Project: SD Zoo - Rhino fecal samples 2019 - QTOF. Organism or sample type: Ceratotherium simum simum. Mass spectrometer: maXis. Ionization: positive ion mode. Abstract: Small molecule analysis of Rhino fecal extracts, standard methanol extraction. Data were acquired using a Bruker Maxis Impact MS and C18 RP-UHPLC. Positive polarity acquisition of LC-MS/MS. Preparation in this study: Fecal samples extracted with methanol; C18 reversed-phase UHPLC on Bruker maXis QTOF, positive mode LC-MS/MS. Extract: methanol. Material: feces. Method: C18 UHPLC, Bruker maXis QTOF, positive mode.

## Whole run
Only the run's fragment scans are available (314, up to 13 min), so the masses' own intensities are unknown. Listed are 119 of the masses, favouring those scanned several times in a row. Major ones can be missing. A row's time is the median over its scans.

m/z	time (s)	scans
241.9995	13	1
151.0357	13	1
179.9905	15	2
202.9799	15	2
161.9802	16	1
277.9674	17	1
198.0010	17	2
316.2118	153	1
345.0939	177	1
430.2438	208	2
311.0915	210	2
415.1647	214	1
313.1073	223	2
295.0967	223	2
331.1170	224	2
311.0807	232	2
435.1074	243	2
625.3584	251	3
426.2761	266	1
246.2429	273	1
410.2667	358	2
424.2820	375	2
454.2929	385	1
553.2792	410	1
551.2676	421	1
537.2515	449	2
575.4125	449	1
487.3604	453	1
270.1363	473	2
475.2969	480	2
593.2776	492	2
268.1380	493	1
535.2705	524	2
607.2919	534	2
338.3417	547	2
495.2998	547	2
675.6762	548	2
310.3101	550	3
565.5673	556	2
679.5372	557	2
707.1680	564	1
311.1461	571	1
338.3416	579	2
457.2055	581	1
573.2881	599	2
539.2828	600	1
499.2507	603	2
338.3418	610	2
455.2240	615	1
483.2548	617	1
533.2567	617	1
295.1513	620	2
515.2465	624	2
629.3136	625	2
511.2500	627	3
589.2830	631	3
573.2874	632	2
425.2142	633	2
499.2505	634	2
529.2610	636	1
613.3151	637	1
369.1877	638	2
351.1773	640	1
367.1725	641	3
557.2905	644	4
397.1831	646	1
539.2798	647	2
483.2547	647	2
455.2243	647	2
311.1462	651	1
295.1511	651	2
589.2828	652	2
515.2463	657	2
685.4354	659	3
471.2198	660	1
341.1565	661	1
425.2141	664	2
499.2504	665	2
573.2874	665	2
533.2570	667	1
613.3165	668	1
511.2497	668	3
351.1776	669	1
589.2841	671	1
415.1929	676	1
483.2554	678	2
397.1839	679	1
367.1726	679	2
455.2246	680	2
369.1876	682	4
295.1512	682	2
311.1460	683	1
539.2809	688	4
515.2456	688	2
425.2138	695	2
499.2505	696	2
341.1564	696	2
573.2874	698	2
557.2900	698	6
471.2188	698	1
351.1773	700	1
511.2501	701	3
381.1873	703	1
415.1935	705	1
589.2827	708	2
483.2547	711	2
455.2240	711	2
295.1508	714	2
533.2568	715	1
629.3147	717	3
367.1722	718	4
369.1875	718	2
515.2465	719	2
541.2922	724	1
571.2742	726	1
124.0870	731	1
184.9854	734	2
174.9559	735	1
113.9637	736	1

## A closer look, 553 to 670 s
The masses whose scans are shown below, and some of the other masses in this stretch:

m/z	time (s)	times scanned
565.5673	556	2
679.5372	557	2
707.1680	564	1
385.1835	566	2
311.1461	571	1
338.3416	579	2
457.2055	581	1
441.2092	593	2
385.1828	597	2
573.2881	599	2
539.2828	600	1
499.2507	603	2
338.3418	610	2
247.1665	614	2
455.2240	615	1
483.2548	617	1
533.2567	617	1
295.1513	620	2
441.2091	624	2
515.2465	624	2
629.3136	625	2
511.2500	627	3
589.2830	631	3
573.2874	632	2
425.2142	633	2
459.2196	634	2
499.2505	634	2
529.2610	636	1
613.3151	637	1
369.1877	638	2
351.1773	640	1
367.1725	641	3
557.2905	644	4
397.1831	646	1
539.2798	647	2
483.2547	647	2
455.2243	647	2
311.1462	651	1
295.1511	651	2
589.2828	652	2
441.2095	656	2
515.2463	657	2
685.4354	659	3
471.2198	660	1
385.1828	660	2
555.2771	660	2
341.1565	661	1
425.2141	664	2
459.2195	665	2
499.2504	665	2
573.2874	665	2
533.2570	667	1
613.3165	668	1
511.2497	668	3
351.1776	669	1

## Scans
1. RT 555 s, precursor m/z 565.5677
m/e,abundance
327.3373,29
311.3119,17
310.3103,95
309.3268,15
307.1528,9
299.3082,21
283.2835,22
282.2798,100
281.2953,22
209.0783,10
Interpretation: C36H73N2O2+; most likely C36H72N2O2 as [M+H]+. No structure assigned. Estimated probability 0.79.
Structure candidates for C36H72N2O2 [M+H]+, most likely first: 31% N-[2-(hexadecanoylamino)ethyl]octadecanamide, CCCCCCCCCCCCCCCCCC(=O)NCCNC(=O)CCCCCCCCCCCCCCC | 14% N-[4-(hexadecanoylamino)butyl]hexadecanamide, CCCCCCCCCCCCCCCC(=O)NCCCCNC(=O)CCCCCCCCCCCCCCC | 55% something else
Peak assignments: 281.2953 C18H37N2+ | 282.2798 C18H36NO+ | 299.3082 C18H39N2O+ | 309.3268 C20H41N2+ | 310.3103 C20H40NO+ | 327.3373 C20H43N2O+

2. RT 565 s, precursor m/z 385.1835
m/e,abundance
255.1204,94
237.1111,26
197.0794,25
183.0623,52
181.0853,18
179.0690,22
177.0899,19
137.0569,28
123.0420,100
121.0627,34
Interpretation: Best ion formula, uncertain: C17H30NaO8+. Estimated probability 0.60.

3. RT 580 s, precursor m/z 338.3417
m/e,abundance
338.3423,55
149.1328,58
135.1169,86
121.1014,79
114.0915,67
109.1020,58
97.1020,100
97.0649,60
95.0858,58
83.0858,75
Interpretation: C22H44NO+; most likely C22H43NO as [M+H]+. No structure assigned. Estimated probability 0.95. Likely class: Fatty Acyls.
Peak assignments: 83.0858 C6H11+ | 95.0858 C7H11+ | 97.0649 C6H9O+ | 97.1020 C7H13+ | 109.1020 C8H13+ | 114.0915 C6H12NO+ | 121.1014 C9H13+ | 135.1169 C10H15+ | 149.1328 C11H17+ | 338.3423 precursor

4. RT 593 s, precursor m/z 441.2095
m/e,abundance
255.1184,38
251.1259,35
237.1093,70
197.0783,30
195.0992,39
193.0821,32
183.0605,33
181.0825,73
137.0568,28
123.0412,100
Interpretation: C20H34NaO9+; most likely C20H34O9 as [M+Na]+. No structure assigned. This scan alone may not settle the call. Estimated probability 0.79.
Peak assignments: 251.1259 C12H20NaO4+

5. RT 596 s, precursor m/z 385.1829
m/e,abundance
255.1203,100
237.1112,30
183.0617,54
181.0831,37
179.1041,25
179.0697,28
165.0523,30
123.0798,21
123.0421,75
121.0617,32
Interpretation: Best ion formula, uncertain: C17H30NaO8+. Estimated probability 0.60.
Peak assignments: 123.0798 C8H11O+

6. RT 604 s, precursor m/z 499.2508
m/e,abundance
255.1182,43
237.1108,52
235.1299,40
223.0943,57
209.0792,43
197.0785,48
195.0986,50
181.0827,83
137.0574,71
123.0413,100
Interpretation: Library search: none. Ranked ion formulas (unconfirmed): C23H40NaO10+ 0.15.

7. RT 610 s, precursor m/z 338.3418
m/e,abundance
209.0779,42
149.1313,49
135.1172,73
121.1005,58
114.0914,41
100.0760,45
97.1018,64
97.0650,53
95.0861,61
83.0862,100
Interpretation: C22H44NO+; most likely C22H43NO as [M+H]+. No structure assigned. Estimated probability 0.95. Likely class: Fatty Acyls.
Peak assignments: 83.0862 C6H11+ | 95.0861 C7H11+ | 97.0650 C6H9O+ | 97.1018 C7H13+ | 100.0760 C5H10NO+ | 114.0914 C6H12NO+ | 121.1005 C9H13+ | 135.1172 C10H15+ | 149.1313 C11H17+

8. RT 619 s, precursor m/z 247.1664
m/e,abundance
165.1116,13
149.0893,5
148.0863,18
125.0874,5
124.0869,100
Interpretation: Best ion formula, uncertain: C12H19N6+. Estimated probability 0.74.
Peak assignments: 124.0869 C6H10N3+ | 148.0863 C8H10N3+ (C4H9N3 lost)

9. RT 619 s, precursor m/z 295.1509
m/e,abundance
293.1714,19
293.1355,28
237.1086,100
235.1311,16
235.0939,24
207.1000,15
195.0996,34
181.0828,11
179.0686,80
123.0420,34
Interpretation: Best ion formula, uncertain: C14H24NaO5+. Estimated probability 0.80.
Structure candidates for C14H24O5 [M+Na]+, most likely first: 16% 1,2-bis[(4S)-2,2-dimethyl-1,3-dioxolan-4-yl]but-3-en-2-ol, C=CC(O)(CC1COC(C)(C)O1)C1COC(C)(C)O1 | 84% something else
Peak assignments: 207.1000 C10H16NaO3+ (C4H8O2 lost) | 235.0939 C11H16NaO4+ (C3H8O lost)

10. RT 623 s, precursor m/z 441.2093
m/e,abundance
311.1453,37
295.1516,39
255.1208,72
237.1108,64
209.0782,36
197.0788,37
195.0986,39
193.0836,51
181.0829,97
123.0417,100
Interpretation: C20H34NaO9+; most likely C20H34O9 as [M+Na]+. No structure assigned. This scan alone may not settle the call. Estimated probability 0.79.
Peak assignments: 311.1453 C14H24NaO6+

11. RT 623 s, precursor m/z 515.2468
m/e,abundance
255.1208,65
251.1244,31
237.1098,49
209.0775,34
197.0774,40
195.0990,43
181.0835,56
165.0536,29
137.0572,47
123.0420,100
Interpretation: Best ion formula, uncertain: C23H40NaO11+. This scan alone may not settle the call. Estimated probability 0.71.
Peak assignments: 251.1244 C12H20NaO4+

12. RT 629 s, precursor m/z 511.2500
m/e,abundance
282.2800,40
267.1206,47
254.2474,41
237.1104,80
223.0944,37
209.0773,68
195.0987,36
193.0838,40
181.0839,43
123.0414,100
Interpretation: Best ion formula, uncertain: C22H35N6O8+. The call may need more than this one scan. Estimated probability 0.65.
Structure candidates for C22H34N6O8 [M+H]+, most likely first: 39% CC(NC(=O)C1CCCN1C(=O)CNC(=O)C1CC(O)CN1C(=O)C1CCCN1C(=O)CN)C(=O)O | 61% something else
Peak assignments: 254.2474 C16H32NO+

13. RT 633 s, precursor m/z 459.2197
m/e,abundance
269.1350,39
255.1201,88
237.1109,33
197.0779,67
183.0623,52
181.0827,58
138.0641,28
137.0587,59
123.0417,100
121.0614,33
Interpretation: Best ion formula, uncertain: C20H36NaO10+. This ion alone may not settle the call. Estimated probability 0.56.
Peak assignments: 269.1350 C12H22NaO5+

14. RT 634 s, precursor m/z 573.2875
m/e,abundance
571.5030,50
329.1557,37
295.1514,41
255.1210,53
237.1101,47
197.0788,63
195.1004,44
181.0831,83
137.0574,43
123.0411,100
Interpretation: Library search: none. Ranked ion formulas (unconfirmed): C26H46NaO12+ 0.11.

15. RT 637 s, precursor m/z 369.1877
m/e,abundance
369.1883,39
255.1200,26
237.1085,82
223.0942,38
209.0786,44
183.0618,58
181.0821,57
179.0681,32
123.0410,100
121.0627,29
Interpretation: Best ion formula, uncertain: C19H29O7+. This scan alone may not settle the call. Some main peaks are unassigned, so the spectrum may be mixed.

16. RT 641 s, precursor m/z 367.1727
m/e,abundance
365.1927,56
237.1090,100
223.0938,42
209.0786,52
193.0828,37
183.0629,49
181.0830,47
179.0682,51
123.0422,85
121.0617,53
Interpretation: C17H28NaO7+; most likely C17H28O7 as [M+Na]+. No structure assigned. Estimated probability 0.80.

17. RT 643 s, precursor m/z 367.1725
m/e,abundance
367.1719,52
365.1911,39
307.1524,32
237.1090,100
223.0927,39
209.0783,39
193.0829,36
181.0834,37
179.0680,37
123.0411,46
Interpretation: C17H28NaO7+; most likely C17H28O7 as [M+Na]+. No structure assigned. This scan alone may not settle the call. Estimated probability 0.79.
Peak assignments: 307.1524 C15H24NaO5+ (C2H4O2 lost) | 367.1719 precursor

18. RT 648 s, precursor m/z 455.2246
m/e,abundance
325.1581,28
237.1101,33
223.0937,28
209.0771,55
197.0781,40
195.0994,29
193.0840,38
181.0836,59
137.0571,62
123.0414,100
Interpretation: Best ion formula, uncertain: C21H36NaO9+. This scan alone may not settle the call. Estimated probability 0.79.

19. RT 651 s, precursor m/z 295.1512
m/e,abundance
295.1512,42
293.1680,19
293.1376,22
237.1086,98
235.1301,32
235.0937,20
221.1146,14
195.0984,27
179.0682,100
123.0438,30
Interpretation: Best ion formula, uncertain: C14H24NaO5+. Estimated probability 0.80.
Structure candidates for C14H24O5 [M+Na]+, most likely first: 16% 1,2-bis[(4S)-2,2-dimethyl-1,3-dioxolan-4-yl]but-3-en-2-ol, C=CC(O)(CC1COC(C)(C)O1)C1COC(C)(C)O1 | 84% something else
Peak assignments: 221.1146 C11H18NaO3+ (C3H6O2 lost) | 235.0937 C11H16NaO4+ (C3H8O lost)

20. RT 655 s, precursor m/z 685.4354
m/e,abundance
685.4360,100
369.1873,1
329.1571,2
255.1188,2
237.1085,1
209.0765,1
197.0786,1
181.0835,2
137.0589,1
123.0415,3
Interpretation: Best ion formula, uncertain: C42H63NaO4P+. This ion alone may not settle the call.

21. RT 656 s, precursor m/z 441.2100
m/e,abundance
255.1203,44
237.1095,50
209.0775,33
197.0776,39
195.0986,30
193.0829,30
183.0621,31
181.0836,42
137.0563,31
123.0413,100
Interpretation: C20H34NaO9+; most likely C20H34O9 as [M+Na]+. No structure assigned. This scan alone may not settle the call. Estimated probability 0.77.

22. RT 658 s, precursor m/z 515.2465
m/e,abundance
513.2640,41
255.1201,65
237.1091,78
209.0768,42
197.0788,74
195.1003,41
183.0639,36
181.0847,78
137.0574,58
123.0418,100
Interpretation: Best ion formula, uncertain: C23H40NaO11+. This scan alone may not settle the call. Estimated probability 0.71.

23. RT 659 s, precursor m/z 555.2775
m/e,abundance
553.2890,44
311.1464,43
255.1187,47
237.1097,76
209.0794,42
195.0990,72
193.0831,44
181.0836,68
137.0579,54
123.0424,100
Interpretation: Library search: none. Ranked ion formulas (unconfirmed): C26H44NaO11+ 0.12.

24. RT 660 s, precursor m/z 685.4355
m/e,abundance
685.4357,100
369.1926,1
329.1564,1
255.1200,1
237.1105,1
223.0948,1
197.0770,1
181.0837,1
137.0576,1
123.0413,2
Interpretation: Composition C42H63NaO4P+; not identified further. This ion alone may not settle the call.

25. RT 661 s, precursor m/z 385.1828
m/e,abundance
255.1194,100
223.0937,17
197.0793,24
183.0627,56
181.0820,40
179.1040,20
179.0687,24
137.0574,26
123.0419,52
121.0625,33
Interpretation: Best ion formula, uncertain: C17H30NaO8+. Estimated probability 0.60.

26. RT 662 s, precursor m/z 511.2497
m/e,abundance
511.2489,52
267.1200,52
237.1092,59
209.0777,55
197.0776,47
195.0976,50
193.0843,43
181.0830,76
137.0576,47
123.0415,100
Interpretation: Best ion formula, uncertain: C22H35N6O8+. The call may need more than this one scan. Estimated probability 0.54.

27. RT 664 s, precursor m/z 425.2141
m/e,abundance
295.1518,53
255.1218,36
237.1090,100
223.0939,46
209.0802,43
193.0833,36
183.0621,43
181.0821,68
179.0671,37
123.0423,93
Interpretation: Best ion formula, uncertain: C20H34NaO8+. This scan alone may not settle the call. Estimated probability 0.72.

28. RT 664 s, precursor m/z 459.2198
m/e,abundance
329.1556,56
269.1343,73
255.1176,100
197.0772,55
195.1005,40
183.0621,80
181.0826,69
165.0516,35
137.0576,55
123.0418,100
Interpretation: Best ion formula, uncertain: C20H36NaO10+. This ion alone may not settle the call. Estimated probability 0.58.
Peak assignments: 269.1343 C12H22NaO5+ | 329.1556 C14H26NaO7+

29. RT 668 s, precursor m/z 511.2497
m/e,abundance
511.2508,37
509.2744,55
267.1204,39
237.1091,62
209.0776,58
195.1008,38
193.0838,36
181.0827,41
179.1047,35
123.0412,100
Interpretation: Best ion formula, uncertain: C22H35N6O8+. The call may need more than this one scan. Estimated probability 0.59.
Structure candidates for C22H34N6O8 [M+H]+, most likely first: 39% CC(NC(=O)C1CCCN1C(=O)CNC(=O)C1CC(O)CN1C(=O)C1CCCN1C(=O)CN)C(=O)O | 61% something else

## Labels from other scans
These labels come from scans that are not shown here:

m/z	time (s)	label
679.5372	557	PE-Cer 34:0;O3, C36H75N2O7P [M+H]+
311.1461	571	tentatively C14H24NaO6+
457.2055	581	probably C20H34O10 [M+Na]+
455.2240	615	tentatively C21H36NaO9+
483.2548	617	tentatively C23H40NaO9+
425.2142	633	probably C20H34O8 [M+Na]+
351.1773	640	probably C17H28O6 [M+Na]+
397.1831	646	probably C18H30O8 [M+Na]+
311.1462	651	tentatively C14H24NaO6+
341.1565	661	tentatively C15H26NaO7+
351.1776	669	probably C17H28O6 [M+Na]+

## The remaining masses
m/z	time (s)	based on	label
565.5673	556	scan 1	probably C36H72N2O2 [M+H]+
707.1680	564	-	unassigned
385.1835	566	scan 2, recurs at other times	tentatively C17H30NaO8+ (perhaps background, or a peak's tail)
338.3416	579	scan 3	probably C22H43NO [M+H]+
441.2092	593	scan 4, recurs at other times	probably C20H34O9 [M+Na]+ (perhaps background, or a peak's tail)
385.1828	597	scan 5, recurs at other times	tentatively C17H30NaO8+ (perhaps background, or a peak's tail)
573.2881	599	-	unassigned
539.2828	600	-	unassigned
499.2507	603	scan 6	unassigned
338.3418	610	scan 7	probably C22H43NO [M+H]+
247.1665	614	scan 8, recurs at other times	tentatively C12H19N6+ (perhaps background, or a peak's tail)
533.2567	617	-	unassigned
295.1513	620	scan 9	tentatively C14H24NaO5+
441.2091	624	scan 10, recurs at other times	probably C20H34O9 [M+Na]+ (perhaps background, or a peak's tail)
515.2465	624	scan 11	tentatively C23H40NaO11+
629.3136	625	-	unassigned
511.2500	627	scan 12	tentatively C22H35N6O8+
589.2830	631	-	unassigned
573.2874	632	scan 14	unassigned
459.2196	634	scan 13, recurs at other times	tentatively C20H36NaO10+ (perhaps background, or a peak's tail)
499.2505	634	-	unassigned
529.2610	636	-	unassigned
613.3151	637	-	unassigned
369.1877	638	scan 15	tentatively C19H29O7+ (the spectrum may be mixed)
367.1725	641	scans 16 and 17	probably C17H28O7 [M+Na]+
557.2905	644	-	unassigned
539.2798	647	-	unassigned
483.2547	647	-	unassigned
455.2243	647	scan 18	tentatively C21H36NaO9+
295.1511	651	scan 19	tentatively C14H24NaO5+
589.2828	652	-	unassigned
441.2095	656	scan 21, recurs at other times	probably C20H34O9 [M+Na]+ (perhaps background, or a peak's tail)
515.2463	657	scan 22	tentatively C23H40NaO11+
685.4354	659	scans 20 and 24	tentatively C42H63NaO4P+
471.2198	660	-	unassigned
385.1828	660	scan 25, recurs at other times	tentatively C17H30NaO8+ (perhaps background, or a peak's tail)
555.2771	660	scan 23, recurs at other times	unassigned (perhaps background, or a peak's tail)
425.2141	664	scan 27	tentatively C20H34NaO8+
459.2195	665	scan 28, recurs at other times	tentatively C20H36NaO10+ (perhaps background, or a peak's tail)
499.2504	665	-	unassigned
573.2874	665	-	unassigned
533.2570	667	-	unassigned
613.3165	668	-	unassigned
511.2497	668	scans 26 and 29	tentatively C22H35N6O8+